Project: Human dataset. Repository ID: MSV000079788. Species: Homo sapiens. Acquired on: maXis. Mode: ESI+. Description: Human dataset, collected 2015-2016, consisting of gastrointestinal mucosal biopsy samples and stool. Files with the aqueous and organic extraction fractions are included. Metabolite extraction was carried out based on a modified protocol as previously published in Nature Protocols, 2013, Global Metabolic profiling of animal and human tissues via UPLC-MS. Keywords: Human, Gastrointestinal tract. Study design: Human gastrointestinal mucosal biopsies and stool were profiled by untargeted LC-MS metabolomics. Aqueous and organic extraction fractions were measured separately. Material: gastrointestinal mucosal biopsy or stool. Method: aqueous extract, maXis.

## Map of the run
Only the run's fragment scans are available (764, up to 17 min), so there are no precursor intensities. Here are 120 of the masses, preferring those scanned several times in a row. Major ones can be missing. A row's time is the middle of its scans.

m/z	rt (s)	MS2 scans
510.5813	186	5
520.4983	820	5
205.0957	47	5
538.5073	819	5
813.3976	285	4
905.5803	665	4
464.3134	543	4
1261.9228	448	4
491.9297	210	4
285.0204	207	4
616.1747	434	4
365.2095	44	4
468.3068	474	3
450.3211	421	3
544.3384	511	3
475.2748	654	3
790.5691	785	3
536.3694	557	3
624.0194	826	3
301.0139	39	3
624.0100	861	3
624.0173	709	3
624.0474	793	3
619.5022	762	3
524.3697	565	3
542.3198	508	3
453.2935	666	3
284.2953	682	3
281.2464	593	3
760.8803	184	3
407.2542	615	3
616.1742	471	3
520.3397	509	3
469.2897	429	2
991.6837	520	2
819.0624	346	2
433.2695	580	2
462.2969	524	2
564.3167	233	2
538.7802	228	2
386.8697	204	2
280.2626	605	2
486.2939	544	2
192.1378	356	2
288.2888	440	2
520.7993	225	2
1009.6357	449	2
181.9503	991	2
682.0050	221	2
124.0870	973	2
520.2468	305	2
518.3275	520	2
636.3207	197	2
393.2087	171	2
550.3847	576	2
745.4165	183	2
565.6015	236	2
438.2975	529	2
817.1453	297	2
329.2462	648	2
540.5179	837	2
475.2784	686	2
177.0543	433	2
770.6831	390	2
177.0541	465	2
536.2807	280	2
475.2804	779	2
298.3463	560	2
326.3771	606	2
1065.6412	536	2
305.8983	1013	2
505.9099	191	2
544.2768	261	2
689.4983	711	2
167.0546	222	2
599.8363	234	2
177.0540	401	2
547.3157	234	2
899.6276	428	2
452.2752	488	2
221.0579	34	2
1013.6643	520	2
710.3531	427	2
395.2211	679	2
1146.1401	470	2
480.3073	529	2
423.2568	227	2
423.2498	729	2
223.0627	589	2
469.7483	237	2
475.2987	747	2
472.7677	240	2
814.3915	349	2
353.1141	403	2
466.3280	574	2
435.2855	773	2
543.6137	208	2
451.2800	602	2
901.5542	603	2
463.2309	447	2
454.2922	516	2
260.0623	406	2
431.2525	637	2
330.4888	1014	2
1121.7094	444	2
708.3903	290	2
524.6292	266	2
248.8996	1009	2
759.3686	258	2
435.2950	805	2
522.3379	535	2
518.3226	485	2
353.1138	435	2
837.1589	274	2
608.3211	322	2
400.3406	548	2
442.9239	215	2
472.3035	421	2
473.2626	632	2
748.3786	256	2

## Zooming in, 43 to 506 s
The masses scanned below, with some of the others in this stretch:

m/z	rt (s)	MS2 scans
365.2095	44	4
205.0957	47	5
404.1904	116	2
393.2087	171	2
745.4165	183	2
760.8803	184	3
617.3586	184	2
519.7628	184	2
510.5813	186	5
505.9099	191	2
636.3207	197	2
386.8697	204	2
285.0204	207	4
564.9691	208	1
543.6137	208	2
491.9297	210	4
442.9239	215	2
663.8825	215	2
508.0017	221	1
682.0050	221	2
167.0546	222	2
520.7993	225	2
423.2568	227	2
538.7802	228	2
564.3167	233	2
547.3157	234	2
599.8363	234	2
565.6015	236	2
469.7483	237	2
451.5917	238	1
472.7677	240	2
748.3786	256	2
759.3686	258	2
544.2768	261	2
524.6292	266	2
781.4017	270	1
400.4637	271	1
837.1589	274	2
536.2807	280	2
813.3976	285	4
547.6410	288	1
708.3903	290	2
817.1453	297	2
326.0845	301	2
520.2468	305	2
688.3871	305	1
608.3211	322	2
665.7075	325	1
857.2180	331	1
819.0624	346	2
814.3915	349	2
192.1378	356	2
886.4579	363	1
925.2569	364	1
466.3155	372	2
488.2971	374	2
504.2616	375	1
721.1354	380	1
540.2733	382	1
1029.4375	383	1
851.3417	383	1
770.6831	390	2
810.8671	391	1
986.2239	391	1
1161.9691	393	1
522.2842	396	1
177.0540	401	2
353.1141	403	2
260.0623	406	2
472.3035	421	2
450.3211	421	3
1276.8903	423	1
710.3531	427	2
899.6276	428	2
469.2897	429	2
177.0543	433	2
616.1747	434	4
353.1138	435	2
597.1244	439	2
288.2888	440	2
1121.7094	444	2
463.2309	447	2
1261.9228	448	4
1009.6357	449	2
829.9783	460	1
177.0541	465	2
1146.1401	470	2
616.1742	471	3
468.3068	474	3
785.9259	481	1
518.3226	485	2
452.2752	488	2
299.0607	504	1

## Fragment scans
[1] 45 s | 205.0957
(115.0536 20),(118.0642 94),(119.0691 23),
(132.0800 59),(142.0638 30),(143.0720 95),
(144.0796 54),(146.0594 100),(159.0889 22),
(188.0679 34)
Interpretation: Assigned product ions: 146.0594 C9H8NO+, 144.0796 C10H10N+, 132.0800 C9H10N+, 118.0642 C8H8N+. Level 3: C11H12N2O2 | [M+H]+ | Tryptophan or isomer | NC(Cc1c[nH]c2ccccc12)C(=O)O

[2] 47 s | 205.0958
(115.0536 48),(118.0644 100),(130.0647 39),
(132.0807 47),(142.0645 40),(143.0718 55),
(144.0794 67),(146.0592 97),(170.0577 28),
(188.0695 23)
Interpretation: Assigned product ions: 146.0592 C9H8NO+, 144.0794 C10H10N+, 142.0645 C10H8N+, 132.0807 C9H10N+, 118.0644 C8H8N+, 115.0536 C9H7+. [M+H]+ of C11H12N2O2. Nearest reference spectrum Tryptophan, NC(Cc1c[nH]c2ccccc12)C(=O)O; the fit is partial, so an isomer is as likely.

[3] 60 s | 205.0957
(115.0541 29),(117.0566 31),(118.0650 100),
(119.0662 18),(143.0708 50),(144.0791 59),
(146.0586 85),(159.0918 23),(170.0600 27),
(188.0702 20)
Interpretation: Assigned ions: 146.0586 C9H8NO+, 144.0791 C10H10N+, 118.0650 C8H8N+. Tentative: Tryptophan (C11H12N2O2, [M+H]+), NC(Cc1c[nH]c2ccccc12)C(=O)O, or a close isomer.

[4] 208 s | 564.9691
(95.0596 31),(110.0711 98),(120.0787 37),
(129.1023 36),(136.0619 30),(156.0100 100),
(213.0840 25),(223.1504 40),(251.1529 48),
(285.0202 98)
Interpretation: By mass alone: 129.1023 C6H13N2O+, 95.0596 C5H7N2+.

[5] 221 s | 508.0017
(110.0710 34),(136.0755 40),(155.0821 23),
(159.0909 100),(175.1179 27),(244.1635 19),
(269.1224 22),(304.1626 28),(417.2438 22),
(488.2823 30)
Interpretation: By mass alone: 159.0909 C10H11N2+. Often a marker: 159.0909 (tryptophan immonium); isomers are possible.

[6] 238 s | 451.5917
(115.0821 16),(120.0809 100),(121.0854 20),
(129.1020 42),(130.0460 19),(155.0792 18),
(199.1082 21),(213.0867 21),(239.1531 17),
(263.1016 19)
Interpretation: By mass alone: 120.0809 C8H10N+. Often a marker: 120.0809 (phenylalanine immonium); isomers are possible.

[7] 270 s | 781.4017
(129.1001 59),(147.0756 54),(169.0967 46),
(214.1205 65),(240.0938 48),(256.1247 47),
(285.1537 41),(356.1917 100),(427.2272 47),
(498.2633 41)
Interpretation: By mass alone: 147.0756 C5H11N2O3+.

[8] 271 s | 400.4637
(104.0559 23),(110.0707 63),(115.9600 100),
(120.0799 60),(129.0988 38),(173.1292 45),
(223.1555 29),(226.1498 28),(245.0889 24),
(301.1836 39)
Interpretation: By mass alone: 120.0799 C8H10N+. Often a marker: 120.0799 (phenylalanine immonium); isomers are possible.

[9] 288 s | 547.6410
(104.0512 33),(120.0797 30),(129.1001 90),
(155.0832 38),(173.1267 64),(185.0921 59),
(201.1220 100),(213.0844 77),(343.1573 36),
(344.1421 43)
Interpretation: No annotation.

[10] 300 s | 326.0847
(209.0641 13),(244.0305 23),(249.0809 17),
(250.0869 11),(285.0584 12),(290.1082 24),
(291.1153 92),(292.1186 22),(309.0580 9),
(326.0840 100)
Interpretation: Assigned product ions: 290.1082 C18H13FN3+, 244.0305 C14H8ClFN+. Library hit: Midazolam; C18H13ClFN3; [M+H]+; Cc1ncc2n1-c1ccc(Cl)cc1C(c1ccccc1F)=NC2.

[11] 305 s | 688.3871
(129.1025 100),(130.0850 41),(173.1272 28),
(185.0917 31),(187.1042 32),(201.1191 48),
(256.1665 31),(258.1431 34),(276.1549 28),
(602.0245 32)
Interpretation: By mass alone: 129.1025 C6H13N2O+.

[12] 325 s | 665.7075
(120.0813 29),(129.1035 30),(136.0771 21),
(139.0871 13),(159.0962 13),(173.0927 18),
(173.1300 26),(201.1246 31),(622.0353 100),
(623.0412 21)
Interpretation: By mass alone: 139.0871 C7H11N2O+, 120.0813 C8H10N+. Often a marker: 120.0813 (phenylalanine immonium); isomers are possible.

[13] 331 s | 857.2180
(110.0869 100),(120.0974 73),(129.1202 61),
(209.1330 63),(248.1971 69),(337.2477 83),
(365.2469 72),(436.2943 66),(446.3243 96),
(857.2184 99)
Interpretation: No annotation.

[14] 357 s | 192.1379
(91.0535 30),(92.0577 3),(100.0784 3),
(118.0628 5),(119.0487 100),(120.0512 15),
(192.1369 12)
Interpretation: Ion formula C12H18NO+; adduct and structure open. A better scan would help confirm this.

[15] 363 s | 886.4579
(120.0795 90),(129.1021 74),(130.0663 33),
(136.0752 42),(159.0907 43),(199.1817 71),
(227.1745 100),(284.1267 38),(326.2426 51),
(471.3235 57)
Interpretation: By mass alone: 159.0907 C10H11N2+. Often a marker: 159.0907 (tryptophan immonium); isomers are possible.

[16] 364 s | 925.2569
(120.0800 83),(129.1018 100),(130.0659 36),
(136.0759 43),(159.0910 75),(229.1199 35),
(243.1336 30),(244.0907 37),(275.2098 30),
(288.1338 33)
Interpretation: By mass alone: 159.0910 C10H11N2+, 136.0759 C8H10NO+, 120.0800 C8H10N+. Often a marker: 159.0910 (tryptophan immonium), 136.0759 (tyrosine immonium), 120.0800 (phenylalanine immonium); isomers are possible.

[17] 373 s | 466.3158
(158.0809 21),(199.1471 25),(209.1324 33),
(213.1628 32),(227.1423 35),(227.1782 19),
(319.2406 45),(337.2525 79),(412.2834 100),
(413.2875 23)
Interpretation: Fragments: 412.2834 C26H38NO3+, 337.2525 C24H33O+, 319.2406 C24H31+, 227.1423 C16H19O+. Putatively glycocholic acid (C26H43NO6, [M+H]+): CC(CCC(=O)NCC(=O)O)C1CCC2C3C(O)CC4CC(O)CCC4(C)C3CC(O)C12C

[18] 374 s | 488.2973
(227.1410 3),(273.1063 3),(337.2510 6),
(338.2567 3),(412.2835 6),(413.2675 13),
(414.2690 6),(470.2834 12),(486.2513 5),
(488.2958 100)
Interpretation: Comes out with scan 17, and the two masses fit one molecule, C26H43NO6, as [M+H]+ there and [M+Na]+ here. glycocholic acid, CC(CCC(=O)NCC(=O)O)C1CCC2C3C(O)CC4CC(O)CCC4(C)C3CC(O)C12C or a close isomer (C26H43NO6, [M+Na]+). Class: Steroids and steroid derivatives.
Ranked candidates for C26H43NO6 [M+Na]+: glycocholic acid, CC(CCC(=O)NCC(=O)O)C1CCC2C3C(O)CC4CC(O)CCC4(C)C3CC(O)C12C, p=0.48; CC(CCC(=O)NCC(=O)O)C1CCC2C3(O)CCC4CC(O)CCC4(C)C3CC(O)C12C, p=0.07; CC(CCC(=O)NCC(=O)O)C1CCC2C3CC(O)C4CC(O)CCC4(C)C3CC(O)C12C, p=0.03; glycohyocholic acid, CC(CCC(=O)NCC(=O)O)C1CCC2C3C(O)C(O)C4CC(O)CCC4(C)C3CCC12C, p=0.03; none of these, p=0.39

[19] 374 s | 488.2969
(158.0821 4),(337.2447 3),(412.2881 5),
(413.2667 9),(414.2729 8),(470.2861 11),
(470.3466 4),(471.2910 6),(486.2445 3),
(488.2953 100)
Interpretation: Comes out with scan 17, and the two masses fit one molecule, C26H43NO6, as [M+H]+ there and [M+Na]+ here. Neutral losses: H2O to 470.2861, C2H5NO2 to 413.2667. [M+Na]+ of C26H43NO6; a weak lead is glycocholic acid, CC(CCC(=O)NCC(=O)O)C1CCC2C3C(O)CC4CC(O)CCC4(C)C3CC(O)C12C or something close to it.

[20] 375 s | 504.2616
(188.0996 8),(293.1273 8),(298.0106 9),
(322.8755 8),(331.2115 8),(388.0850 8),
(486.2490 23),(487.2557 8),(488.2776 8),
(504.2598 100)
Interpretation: Neutral losses: H2O to 486.2490.

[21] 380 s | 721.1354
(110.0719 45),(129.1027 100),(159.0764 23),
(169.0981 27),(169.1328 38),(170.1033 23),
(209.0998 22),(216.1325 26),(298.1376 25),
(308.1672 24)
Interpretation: By mass alone: 129.1027 C6H13N2O+.

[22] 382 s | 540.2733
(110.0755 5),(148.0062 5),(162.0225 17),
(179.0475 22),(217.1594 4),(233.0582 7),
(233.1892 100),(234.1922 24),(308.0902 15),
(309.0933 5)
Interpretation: Fragment formulas: 308.0902 C10H18N3O6S+, 233.1892 C16H25O+, 162.0225 C5H8NO3S+, 148.0062 C4H6NO3S+. Best ion formula, uncertain: C26H42N3O7S+. Class: Carboxylic acids and derivatives.

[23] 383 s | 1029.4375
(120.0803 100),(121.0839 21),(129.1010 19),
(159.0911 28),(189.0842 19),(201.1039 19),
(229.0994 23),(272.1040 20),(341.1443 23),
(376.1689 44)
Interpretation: By mass alone: 120.0803 C8H10N+. Often a marker: 120.0803 (phenylalanine immonium); isomers are possible.

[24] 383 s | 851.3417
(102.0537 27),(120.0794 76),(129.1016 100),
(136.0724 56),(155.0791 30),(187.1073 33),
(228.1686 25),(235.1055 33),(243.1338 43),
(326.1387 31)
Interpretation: By mass alone: 102.0537 C4H8NO2+.

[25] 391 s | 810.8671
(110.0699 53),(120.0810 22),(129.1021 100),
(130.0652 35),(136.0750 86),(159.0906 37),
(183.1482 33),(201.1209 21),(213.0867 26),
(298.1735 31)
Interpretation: By mass alone: 159.0906 C10H11N2+, 130.0652 C9H8N+, 120.0810 C8H10N+. Often a marker: 159.0906 (tryptophan immonium), 130.0652 (indole methylene), 120.0810 (phenylalanine immonium); isomers are possible.

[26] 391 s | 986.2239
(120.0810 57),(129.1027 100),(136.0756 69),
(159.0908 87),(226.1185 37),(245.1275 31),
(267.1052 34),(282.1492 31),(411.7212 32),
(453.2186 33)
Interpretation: By mass alone: 159.0908 C10H11N2+, 129.1027 C6H13N2O+, 120.0810 C8H10N+. Often a marker: 159.0908 (tryptophan immonium), 120.0810 (phenylalanine immonium); isomers are possible.

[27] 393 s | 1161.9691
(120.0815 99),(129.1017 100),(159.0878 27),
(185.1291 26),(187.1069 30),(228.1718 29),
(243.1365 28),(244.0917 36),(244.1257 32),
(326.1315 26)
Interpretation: By mass alone: 120.0815 C8H10N+. Often a marker: 120.0815 (phenylalanine immonium); isomers are possible.

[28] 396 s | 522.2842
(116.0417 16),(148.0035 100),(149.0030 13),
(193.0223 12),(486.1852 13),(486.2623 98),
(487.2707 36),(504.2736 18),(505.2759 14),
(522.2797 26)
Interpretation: Neutral losses: H2O to 504.2736, 2 H2O to 486.2623. Fragments: 504.2736 C26H43NNaO5S+, 149.0030 C6H6NaOS+. Tentatively Taurodeoxycholic acid, CC(CCC(=O)NCCS(=O)(=O)O)C1CCC2C3CCC4CC(O)CCC4(C)C3CC(O)C12C (C26H45NO6S, [M+Na]+). Class: Steroids and steroid derivatives.
Ranked candidates for C26H45NO6S [M+Na]+: Taurodeoxycholic acid, CC(CCC(=O)NCCS(=O)(=O)O)C1CCC2C3CCC4CC(O)CCC4(C)C3CC(O)C12C, p=0.58; Taurochenodeoxycholic acid, CC(CCC(=O)NCCS(=O)(=O)O)C1CCC2C3C(O)CC4CC(O)CCC4(C)C3CCC12C, p=0.03; none of these, p=0.39

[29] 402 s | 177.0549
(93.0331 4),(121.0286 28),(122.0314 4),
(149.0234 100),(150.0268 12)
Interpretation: Assigned product ions: 149.0234 C8H5O3+, 121.0286 C7H5O2+. Ion formula C10H9O3+; adduct and structure open.
Ranked candidates for C10H10O4 [M+H-H2O]+: Monoethyl phthalate, CCOC(=O)c1ccccc1C(=O)O, p=0.22; none of these, p=0.78

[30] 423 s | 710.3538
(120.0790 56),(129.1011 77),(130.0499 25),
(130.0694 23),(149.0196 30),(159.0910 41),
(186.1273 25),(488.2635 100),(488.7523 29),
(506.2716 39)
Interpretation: Assigned ions: 130.0499 C5H8NO3+, 129.1011 C6H13N2O+. C38H45FN9O4+ fits the precursor's mass; [M+H]+ of C38H44FN9O4. Structure not assigned.

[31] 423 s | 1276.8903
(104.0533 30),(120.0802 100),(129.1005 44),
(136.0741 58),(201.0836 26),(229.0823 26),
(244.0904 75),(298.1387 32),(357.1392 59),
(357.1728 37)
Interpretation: Best ion formula, uncertain: C64H118N13O13+.
Ranked candidates for C64H114N12O13 [M+NH4]+: CC=CCC(C)C(O)C1C(=O)NC(CC)C(=O)N(C)CC(=O)N(C)C(CC(C)C)C(=O)NC(C(C)C)C(=O)N(C)C(CC(C)C)C(=O)NC(C)C(=O)NC(CCC(N)=O)C(=O)N(C)C(CC(C)C)C(=O)N(C)C(CC(C)C)C(=O)N(C)C(C(C)C)C(=O)N1C, p=0.15; none of these, p=0.85

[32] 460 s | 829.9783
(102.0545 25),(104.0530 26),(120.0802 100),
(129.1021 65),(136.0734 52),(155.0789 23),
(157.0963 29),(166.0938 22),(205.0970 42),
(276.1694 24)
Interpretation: By mass alone: 120.0802 C8H10N+, 102.0545 C4H8NO2+. Often a marker: 120.0802 (phenylalanine immonium); isomers are possible.

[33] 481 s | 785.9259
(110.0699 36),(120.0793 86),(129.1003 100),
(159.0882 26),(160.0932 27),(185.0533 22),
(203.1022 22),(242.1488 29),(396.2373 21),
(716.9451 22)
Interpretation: Not annotated.

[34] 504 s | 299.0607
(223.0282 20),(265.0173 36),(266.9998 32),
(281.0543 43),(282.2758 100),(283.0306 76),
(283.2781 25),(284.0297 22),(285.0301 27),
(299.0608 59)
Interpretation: Not annotated.

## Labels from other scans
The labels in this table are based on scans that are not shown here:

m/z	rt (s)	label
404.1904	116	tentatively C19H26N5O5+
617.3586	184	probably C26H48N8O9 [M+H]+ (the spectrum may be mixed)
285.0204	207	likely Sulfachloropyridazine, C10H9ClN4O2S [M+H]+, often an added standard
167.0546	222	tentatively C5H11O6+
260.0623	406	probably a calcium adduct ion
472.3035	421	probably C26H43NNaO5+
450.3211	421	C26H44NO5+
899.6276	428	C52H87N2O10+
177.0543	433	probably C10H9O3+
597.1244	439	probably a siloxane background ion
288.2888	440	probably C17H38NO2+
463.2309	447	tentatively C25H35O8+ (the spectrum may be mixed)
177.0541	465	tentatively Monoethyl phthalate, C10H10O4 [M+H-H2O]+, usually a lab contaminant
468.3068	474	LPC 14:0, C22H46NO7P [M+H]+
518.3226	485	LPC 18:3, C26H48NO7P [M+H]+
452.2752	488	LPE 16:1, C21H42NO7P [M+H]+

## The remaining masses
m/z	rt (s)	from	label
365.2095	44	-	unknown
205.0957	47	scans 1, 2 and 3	tentatively Tryptophan or an isomer, C11H12N2O2 [M+H]+
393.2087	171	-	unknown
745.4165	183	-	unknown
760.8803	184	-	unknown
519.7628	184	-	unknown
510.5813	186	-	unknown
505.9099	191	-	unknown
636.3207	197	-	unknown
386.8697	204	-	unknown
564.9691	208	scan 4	unknown
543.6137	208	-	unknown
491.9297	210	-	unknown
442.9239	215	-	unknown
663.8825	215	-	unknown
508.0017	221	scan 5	unknown
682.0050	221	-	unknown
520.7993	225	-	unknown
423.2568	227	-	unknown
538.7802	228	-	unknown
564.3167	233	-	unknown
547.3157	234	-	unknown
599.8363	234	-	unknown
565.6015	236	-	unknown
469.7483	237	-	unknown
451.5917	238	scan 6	unknown
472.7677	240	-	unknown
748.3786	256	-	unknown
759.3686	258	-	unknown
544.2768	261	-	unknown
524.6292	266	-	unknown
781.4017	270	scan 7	unknown
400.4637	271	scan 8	unknown
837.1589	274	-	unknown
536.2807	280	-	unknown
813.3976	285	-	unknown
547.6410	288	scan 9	unknown
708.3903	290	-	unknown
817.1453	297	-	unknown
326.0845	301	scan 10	putatively Midazolam, C18H13ClFN3 [M+H]+
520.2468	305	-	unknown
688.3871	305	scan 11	unknown
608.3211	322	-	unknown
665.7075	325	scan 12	unknown
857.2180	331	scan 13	unknown
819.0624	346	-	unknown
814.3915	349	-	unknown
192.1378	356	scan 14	probably C12H18NO+
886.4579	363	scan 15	unknown
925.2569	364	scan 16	unknown
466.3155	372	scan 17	putatively glycocholic acid, C26H43NO6 [M+H]+
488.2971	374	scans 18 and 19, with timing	probably [M+Na]+ of the molecule that gives 466.3155 (putatively glycocholic acid)
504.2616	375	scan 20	unknown
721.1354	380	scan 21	unknown
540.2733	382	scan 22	tentatively C26H42N3O7S+
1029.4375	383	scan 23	unknown
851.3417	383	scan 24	unknown
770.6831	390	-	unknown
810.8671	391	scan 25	unknown
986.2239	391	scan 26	unknown
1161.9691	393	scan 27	unknown
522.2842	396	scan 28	tentatively Taurodeoxycholic acid, C26H45NO6S [M+Na]+
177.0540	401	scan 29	C10H9O3+
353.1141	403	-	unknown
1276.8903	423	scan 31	tentatively C64H118N13O13+
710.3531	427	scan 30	probably C38H44FN9O4 [M+H]+
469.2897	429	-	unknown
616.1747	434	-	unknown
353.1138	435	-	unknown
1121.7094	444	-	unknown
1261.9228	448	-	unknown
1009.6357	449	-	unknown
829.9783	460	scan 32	unknown
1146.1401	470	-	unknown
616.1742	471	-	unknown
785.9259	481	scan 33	unknown
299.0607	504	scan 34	unknown

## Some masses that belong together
- At 372 s, 2 masses probably come from one molecule, putatively glycocholic acid (C26H43NO6): 466.3155 [M+H]+ and 488.2971 [M+Na]+.